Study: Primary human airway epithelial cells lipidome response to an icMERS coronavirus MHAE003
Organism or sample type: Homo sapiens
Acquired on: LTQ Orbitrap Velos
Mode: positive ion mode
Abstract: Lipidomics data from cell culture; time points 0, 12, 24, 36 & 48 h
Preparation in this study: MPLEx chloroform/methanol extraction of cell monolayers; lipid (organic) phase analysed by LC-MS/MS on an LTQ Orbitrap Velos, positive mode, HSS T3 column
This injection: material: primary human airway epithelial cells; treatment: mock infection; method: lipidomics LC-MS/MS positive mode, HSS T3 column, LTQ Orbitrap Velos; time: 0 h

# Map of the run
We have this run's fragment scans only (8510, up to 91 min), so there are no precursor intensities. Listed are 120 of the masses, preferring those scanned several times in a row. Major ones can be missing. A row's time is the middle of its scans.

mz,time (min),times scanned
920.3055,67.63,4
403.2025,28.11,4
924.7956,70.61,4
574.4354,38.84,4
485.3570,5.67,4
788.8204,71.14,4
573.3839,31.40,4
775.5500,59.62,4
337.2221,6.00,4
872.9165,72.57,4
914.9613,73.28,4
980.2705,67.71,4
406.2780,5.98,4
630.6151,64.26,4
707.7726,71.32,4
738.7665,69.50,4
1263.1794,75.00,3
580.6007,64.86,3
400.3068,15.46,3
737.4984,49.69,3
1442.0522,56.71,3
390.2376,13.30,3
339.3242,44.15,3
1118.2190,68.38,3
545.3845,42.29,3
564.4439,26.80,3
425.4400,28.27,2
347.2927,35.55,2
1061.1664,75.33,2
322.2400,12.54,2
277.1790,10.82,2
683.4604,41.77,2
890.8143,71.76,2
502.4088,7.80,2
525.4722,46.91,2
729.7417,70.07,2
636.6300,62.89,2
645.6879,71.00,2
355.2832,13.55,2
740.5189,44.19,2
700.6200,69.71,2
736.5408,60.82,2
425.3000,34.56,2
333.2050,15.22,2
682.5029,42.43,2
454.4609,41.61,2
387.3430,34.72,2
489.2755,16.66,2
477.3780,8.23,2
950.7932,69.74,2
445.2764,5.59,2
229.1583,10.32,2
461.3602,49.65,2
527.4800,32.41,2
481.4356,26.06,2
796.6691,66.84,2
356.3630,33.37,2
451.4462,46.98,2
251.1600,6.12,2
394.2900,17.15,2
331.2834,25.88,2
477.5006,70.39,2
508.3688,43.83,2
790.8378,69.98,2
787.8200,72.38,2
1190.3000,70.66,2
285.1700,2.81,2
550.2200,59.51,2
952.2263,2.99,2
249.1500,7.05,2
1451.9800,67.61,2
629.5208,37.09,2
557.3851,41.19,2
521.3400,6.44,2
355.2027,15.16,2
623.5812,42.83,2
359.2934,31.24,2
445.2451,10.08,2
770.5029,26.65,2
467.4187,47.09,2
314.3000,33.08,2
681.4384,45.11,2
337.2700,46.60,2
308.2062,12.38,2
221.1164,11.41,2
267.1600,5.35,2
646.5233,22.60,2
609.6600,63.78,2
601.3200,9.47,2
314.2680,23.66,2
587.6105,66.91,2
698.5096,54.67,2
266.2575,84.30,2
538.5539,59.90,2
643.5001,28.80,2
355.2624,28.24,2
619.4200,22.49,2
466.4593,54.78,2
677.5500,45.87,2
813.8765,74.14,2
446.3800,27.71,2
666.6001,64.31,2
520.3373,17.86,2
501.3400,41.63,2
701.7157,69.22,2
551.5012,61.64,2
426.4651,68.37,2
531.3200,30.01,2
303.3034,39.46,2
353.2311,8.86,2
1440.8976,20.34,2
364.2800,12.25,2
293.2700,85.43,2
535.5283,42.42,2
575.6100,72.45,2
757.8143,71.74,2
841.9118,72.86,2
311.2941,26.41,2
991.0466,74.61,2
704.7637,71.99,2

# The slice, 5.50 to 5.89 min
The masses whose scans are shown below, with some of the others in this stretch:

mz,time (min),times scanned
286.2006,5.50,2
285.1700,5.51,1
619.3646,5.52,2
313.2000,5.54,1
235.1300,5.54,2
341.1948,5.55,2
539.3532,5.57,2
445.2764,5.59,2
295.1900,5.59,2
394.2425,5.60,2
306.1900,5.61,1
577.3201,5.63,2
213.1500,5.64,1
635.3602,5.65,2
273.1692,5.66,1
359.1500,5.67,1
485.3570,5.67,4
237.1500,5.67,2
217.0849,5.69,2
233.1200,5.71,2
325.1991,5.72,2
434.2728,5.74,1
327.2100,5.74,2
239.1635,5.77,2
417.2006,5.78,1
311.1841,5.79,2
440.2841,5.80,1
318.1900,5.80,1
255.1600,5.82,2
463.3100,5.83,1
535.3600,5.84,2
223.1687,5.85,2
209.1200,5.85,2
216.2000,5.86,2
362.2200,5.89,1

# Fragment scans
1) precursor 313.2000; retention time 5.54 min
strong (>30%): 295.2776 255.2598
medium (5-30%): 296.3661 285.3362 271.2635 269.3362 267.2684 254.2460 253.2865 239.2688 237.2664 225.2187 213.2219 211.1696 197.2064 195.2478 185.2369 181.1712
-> Best ion formula, uncertain: C17H29O5+. This ion alone may not settle the call. Much of the strong signal is not assigned to this ion.

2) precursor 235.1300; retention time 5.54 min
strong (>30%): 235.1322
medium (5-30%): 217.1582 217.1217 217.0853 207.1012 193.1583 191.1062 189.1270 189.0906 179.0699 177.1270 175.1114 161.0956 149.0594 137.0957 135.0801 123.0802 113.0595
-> No confident formula. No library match. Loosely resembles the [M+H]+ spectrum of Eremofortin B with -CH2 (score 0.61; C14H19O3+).

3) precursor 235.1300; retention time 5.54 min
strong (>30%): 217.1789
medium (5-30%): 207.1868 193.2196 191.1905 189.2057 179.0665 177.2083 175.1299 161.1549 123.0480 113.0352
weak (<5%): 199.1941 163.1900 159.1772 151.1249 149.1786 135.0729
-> Best ion formula, uncertain: C12H20NaO3+. This ion alone may not settle the call. Much of the strong signal is not assigned to this ion.

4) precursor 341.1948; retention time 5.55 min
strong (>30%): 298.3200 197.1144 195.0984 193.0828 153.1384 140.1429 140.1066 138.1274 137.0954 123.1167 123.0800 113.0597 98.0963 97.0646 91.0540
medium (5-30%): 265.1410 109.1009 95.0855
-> By mass alone: 153.1384 C9H17N2+, 140.1429 C9H18N+, 138.1274 C9H16N+, 123.1167 C9H15+, 109.1009 C8H13+, 98.0963 C6H12N+, 95.0855 C7H11+, 91.0540 C7H7+. Often a marker: 91.0540 (benzyl or tropylium); isomers are possible. No confident formula. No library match.

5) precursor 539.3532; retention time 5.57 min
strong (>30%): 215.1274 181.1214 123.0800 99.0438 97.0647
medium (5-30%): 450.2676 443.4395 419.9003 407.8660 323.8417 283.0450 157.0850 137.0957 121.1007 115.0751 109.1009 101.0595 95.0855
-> Best ion formula, uncertain: C28H52NaO8+. A better scan would help confirm this. (p = 0.78).
Peak assignments:
  95.0855 C7H11+
  97.0647 C6H9O+
  99.0438 C5H7O2+
  101.0595 C5H9O2+
  109.1009 C8H13+
  115.0751 C6H11O2+
  121.1007 C9H13+
  123.0800 C8H11O+
  137.0957 C9H13O+
  157.0850 C8H13O3+
  181.1214 C11H17O2+
  215.1274 C11H19O4+

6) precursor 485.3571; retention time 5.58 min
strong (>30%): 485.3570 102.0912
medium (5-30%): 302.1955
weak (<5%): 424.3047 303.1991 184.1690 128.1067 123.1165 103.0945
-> [M+H]+ of C26H48N2O6, probably CC1(C)CC(OC(=O)CCC(=O)OC2CC(C)(C)N(CCO)C(C)(C)C2)CC(C)(C)N1CCO. (p = 0.71).
Peak assignments:
  102.0912 C5H12NO+
  123.1165 C9H15+
  128.1067 C7H14NO+
  184.1690 C11H22NO+ (piece *C1CC(C)(C)N(CCO)C(C)(C)C1)
  302.1955 C15H28NO5+ (piece *OC(=O)CCC(=O)OC1CC(C)(C)N(CCO)C(C)(C)C1)
  424.3047 C24H42NO5+ loss of C2H7NO
  485.3570 C26H49N2O6+ precursor
Structure candidates for C26H48N2O6 [M+H]+, most likely first:
  CC1(C)CC(OC(=O)CCC(=O)OC2CC(C)(C)N(CCO)C(C)(C)C2)CC(C)(C)N1CCO, p=71%
  CCON1C(C)(C)CC(OC(=O)CCC(=O)OC2CC(C)(C)N(OCC)C(C)(C)C2)CC1(C)C, p=4%
  none of these, p=25%

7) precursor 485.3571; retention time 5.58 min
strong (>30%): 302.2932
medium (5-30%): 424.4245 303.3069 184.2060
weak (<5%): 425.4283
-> Tentatively CC1(C)CC(OC(=O)CCC(=O)OC2CC(C)(C)N(CCO)C(C)(C)C2)CC(C)(C)N1CCO (C26H48N2O6, [M+H]+). A better scan would help confirm this. (p = 0.67).
Peak assignments:
  184.2060 C12H26N+
Structure candidates for C26H48N2O6 [M+H]+, most likely first:
  CC1(C)CC(OC(=O)CCC(=O)OC2CC(C)(C)N(CCO)C(C)(C)C2)CC(C)(C)N1CCO, p=67%
  CCON1C(C)(C)CC(OC(=O)CCC(=O)OC2CC(C)(C)N(OCC)C(C)(C)C2)CC1(C)C, p=4%
  none of these, p=29%

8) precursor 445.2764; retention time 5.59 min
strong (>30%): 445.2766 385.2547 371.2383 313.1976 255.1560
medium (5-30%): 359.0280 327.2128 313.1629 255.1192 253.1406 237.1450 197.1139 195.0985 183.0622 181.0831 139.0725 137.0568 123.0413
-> Mass differences fit C2H4O2 to 385.2547. No confident formula. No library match.

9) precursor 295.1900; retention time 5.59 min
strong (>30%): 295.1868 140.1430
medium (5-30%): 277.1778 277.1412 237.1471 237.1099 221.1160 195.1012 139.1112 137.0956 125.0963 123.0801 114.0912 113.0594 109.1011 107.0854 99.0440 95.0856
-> By mass alone: 140.1430 C9H18N+, 125.0963 C8H13O+, 109.1011 C8H13+, 107.0854 C8H11+, 95.0856 C7H11+. No confident formula. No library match.

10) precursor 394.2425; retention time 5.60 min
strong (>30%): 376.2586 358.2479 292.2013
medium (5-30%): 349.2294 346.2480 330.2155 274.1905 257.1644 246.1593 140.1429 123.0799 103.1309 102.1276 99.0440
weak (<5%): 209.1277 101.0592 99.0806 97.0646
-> By mass alone: 140.1429 C9H18N+, 102.1276 C6H16N+. No confident formula. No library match.

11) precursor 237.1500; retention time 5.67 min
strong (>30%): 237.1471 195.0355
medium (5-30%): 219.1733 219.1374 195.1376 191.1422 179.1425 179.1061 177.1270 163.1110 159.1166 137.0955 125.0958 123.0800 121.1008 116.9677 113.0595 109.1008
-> Best ion formula, uncertain: C14H21O3+. (p = 0.85).
Peak assignments:
  109.1008 C8H13+ loss of C6H8O3
  113.0595 C6H9O2+ loss of C8H12O
  121.1008 C9H13+ loss of C5H8O3
  123.0800 C8H11O+ loss of C6H10O2
  125.0958 C8H13O+ loss of C6H8O2
  137.0955 C9H13O+ loss of C5H8O2
  159.1166 C12H15+ loss of C2H6O3
  163.1110 C11H15O+ loss of C3H6O2
  177.1270 C12H17O+ loss of C2H4O2
  179.1061 C11H15O2+ loss of C3H6O
  179.1425 C12H19O+ loss of C2H2O2
  191.1422 C13H19O+ loss of CH2O2
  195.1376 C12H19O2+ loss of C2H2O
  219.1374 C14H19O2+ loss of H2O
  237.1471 C14H21O3+ precursor

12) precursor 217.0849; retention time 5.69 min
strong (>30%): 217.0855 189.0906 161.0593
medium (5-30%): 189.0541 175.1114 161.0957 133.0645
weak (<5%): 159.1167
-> Ion formula C13H13O3+; adduct and structure open. (p = 1.00).
Peak assignments:
  133.0645 C9H9O+ loss of C4H4O2
  161.0593 C10H9O2+ loss of C3H4O
  161.0957 C11H13O+ loss of C2O2
  189.0541 C11H9O3+ loss of C2H4
  189.0906 C12H13O2+ loss of CO
  217.0855 C13H13O3+ precursor

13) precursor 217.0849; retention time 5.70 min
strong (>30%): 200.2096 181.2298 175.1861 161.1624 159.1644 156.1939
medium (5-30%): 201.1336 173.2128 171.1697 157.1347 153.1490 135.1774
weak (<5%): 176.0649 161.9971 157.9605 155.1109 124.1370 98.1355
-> Ion formula C13H13O3+; adduct and structure open. A better scan would help confirm this. Much of the strong signal is not assigned to this ion.

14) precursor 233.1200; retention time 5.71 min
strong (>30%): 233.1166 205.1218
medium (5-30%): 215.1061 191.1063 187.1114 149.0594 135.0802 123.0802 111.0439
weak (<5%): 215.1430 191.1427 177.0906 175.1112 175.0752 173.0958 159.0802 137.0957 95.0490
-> No confident formula. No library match.

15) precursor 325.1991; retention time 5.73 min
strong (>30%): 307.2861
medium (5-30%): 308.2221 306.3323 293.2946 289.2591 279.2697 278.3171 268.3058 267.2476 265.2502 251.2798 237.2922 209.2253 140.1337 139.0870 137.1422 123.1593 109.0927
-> Ion formula C18H29O5+; adduct and structure open. A better scan would help confirm this. Much of the strong signal is not assigned to this ion.

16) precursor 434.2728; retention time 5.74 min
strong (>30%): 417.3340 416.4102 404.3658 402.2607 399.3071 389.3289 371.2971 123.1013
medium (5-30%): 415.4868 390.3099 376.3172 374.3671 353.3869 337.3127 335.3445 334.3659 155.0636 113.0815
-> No confident formula. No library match.

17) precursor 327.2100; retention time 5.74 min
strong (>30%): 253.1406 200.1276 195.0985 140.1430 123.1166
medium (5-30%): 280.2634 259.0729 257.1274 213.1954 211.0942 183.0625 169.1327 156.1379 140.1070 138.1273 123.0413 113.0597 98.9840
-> By mass alone: 140.1430 C9H18N+, 138.1273 C9H16N+, 123.1166 C9H15+. No confident formula. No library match.

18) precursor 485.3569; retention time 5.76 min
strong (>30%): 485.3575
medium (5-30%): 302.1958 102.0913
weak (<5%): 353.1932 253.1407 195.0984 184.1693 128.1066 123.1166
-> [M+H]+ of C26H48N2O6, probably CC1(C)CC(OC(=O)CCC(=O)OC2CC(C)(C)N(CCO)C(C)(C)C2)CC(C)(C)N1CCO. (p = 0.71). Class: Piperidines.
Peak assignments:
  102.0913 C5H12NO+
  123.1166 C9H15+
  128.1066 C7H14NO+
  184.1693 C11H22NO+ (piece *C1CC(C)(C)N(CCO)C(C)(C)C1)
  302.1958 C15H28NO5+ (piece *OC(=O)CCC(=O)OC1CC(C)(C)N(CCO)C(C)(C)C1)
  485.3575 C26H49N2O6+ precursor
Structure candidates for C26H48N2O6 [M+H]+, most likely first:
  CC1(C)CC(OC(=O)CCC(=O)OC2CC(C)(C)N(CCO)C(C)(C)C2)CC(C)(C)N1CCO, p=71%
  CCON1C(C)(C)CC(OC(=O)CCC(=O)OC2CC(C)(C)N(OCC)C(C)(C)C2)CC1(C)C, p=4%
  none of these, p=25%

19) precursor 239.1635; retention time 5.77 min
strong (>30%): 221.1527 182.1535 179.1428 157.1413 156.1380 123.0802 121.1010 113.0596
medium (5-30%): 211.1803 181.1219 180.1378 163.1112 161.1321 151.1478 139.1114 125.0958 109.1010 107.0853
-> Ion formula C14H23O3+; adduct and structure open. (p = 0.99).
Peak assignments:
  107.0853 C8H11+ loss of C6H12O3
  109.1010 C8H13+ loss of C6H10O3
  113.0596 C6H9O2+ loss of C8H14O
  121.1010 C9H13+ loss of C5H10O3
  123.0802 C8H11O+ loss of C6H12O2
  125.0958 C8H13O+ loss of C6H10O2
  139.1114 C9H15O+ loss of C5H8O2
  151.1478 C11H19+ loss of C3H4O3
  161.1321 C12H17+ loss of C2H6O3
  163.1112 C11H15O+ loss of C3H8O2
  179.1428 C12H19O+ loss of C2H4O2
  181.1219 C11H17O2+ loss of C3H6O
  221.1527 C14H21O2+ loss of H2O

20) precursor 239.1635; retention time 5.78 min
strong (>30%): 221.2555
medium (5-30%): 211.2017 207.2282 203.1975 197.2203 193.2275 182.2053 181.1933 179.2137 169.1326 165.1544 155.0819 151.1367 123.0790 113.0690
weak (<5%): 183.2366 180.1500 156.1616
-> Best ion formula, uncertain: C14H23O3+. Much of the strong signal is not assigned to this ion.

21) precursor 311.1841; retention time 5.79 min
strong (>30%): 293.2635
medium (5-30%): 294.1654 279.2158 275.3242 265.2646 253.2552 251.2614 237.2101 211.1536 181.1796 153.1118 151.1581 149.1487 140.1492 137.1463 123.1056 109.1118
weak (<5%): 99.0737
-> Best ion formula, uncertain: C17H27O5+. A better scan would help confirm this. Much of the strong signal is not assigned to this ion.

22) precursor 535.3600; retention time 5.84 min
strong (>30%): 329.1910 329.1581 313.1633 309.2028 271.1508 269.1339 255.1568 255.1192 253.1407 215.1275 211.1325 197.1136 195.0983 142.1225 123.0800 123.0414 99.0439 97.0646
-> No confident formula. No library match.

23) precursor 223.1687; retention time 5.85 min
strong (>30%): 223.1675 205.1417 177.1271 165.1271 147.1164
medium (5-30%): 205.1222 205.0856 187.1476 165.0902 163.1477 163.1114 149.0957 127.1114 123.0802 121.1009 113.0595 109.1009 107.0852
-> Best ion formula, uncertain: C14H23O2+. (p = 0.77).
Peak assignments:
  107.0852 C8H11+ loss of C6H12O2
  109.1009 C8H13+ loss of C6H10O2
  113.0595 C6H9O2+ loss of C8H14
  121.1009 C9H13+ loss of C5H10O2
  123.0802 C8H11O+ loss of C6H12O
  127.1114 C8H15O+ loss of C6H8O
  147.1164 C11H15+ loss of C3H8O2
  149.0957 C10H13O+ loss of C4H10O
  163.1114 C11H15O+ loss of C3H8O
  163.1477 C12H19+ loss of C2H4O2
  165.0902 C10H13O2+ loss of C4H10
  165.1271 C11H17O+ loss of C3H6O
  177.1271 C12H17O+ loss of C2H6O
  187.1476 C14H19+ loss of 2 H2O
  223.1675 C14H23O2+ precursor

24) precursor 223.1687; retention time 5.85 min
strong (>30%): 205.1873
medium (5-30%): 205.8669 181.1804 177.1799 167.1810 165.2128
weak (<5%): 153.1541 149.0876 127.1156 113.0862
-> Best ion formula, uncertain: C14H23O2+. A better scan would help confirm this. Much of the strong signal is not assigned to this ion.

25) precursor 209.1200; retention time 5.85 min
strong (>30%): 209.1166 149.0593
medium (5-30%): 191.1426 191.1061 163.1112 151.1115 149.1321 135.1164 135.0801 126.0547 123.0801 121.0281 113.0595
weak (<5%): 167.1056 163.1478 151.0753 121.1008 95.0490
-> No confident formula. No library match.

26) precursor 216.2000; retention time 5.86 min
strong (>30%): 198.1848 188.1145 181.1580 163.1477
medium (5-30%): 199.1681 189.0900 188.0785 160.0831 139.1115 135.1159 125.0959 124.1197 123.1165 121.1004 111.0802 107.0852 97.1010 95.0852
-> No confident formula. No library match.

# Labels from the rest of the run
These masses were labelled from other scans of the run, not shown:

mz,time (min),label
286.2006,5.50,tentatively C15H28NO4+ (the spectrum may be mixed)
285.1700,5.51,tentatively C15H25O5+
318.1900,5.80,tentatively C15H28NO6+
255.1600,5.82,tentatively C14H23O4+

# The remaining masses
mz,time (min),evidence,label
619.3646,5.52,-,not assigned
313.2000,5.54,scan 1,tentatively C17H29O5+ (the spectrum may be mixed)
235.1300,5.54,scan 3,tentatively C12H20NaO3+ (the spectrum may be mixed)
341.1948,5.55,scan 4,not assigned
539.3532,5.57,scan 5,tentatively C28H52NaO8+
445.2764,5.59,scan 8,not assigned
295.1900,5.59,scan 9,not assigned
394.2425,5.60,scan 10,not assigned
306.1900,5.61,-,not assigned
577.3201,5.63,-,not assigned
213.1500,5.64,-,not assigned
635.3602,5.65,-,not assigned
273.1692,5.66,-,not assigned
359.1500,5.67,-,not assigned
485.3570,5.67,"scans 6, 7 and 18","likely CC1(C)CC(OC(=O)CCC(=O)OC2CC(C)(C)N(CCO)C(C)(C)C2)CC(C)(C)N1CCO, C26H48N2O6 [M+H]+, usually a lab contaminant"
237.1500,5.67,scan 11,tentatively C14H21O3+
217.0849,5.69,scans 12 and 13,C13H13O3+
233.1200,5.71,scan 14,not assigned
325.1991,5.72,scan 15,probably C18H29O5+ (the spectrum may be mixed)
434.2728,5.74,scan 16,not assigned
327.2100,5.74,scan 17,not assigned
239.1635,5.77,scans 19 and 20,C14H23O3+
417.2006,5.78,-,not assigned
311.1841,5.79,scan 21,tentatively C17H27O5+ (the spectrum may be mixed)
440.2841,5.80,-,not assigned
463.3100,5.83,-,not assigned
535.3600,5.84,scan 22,not assigned
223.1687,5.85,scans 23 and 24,tentatively C14H23O2+
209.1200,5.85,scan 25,not assigned
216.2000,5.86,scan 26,not assigned
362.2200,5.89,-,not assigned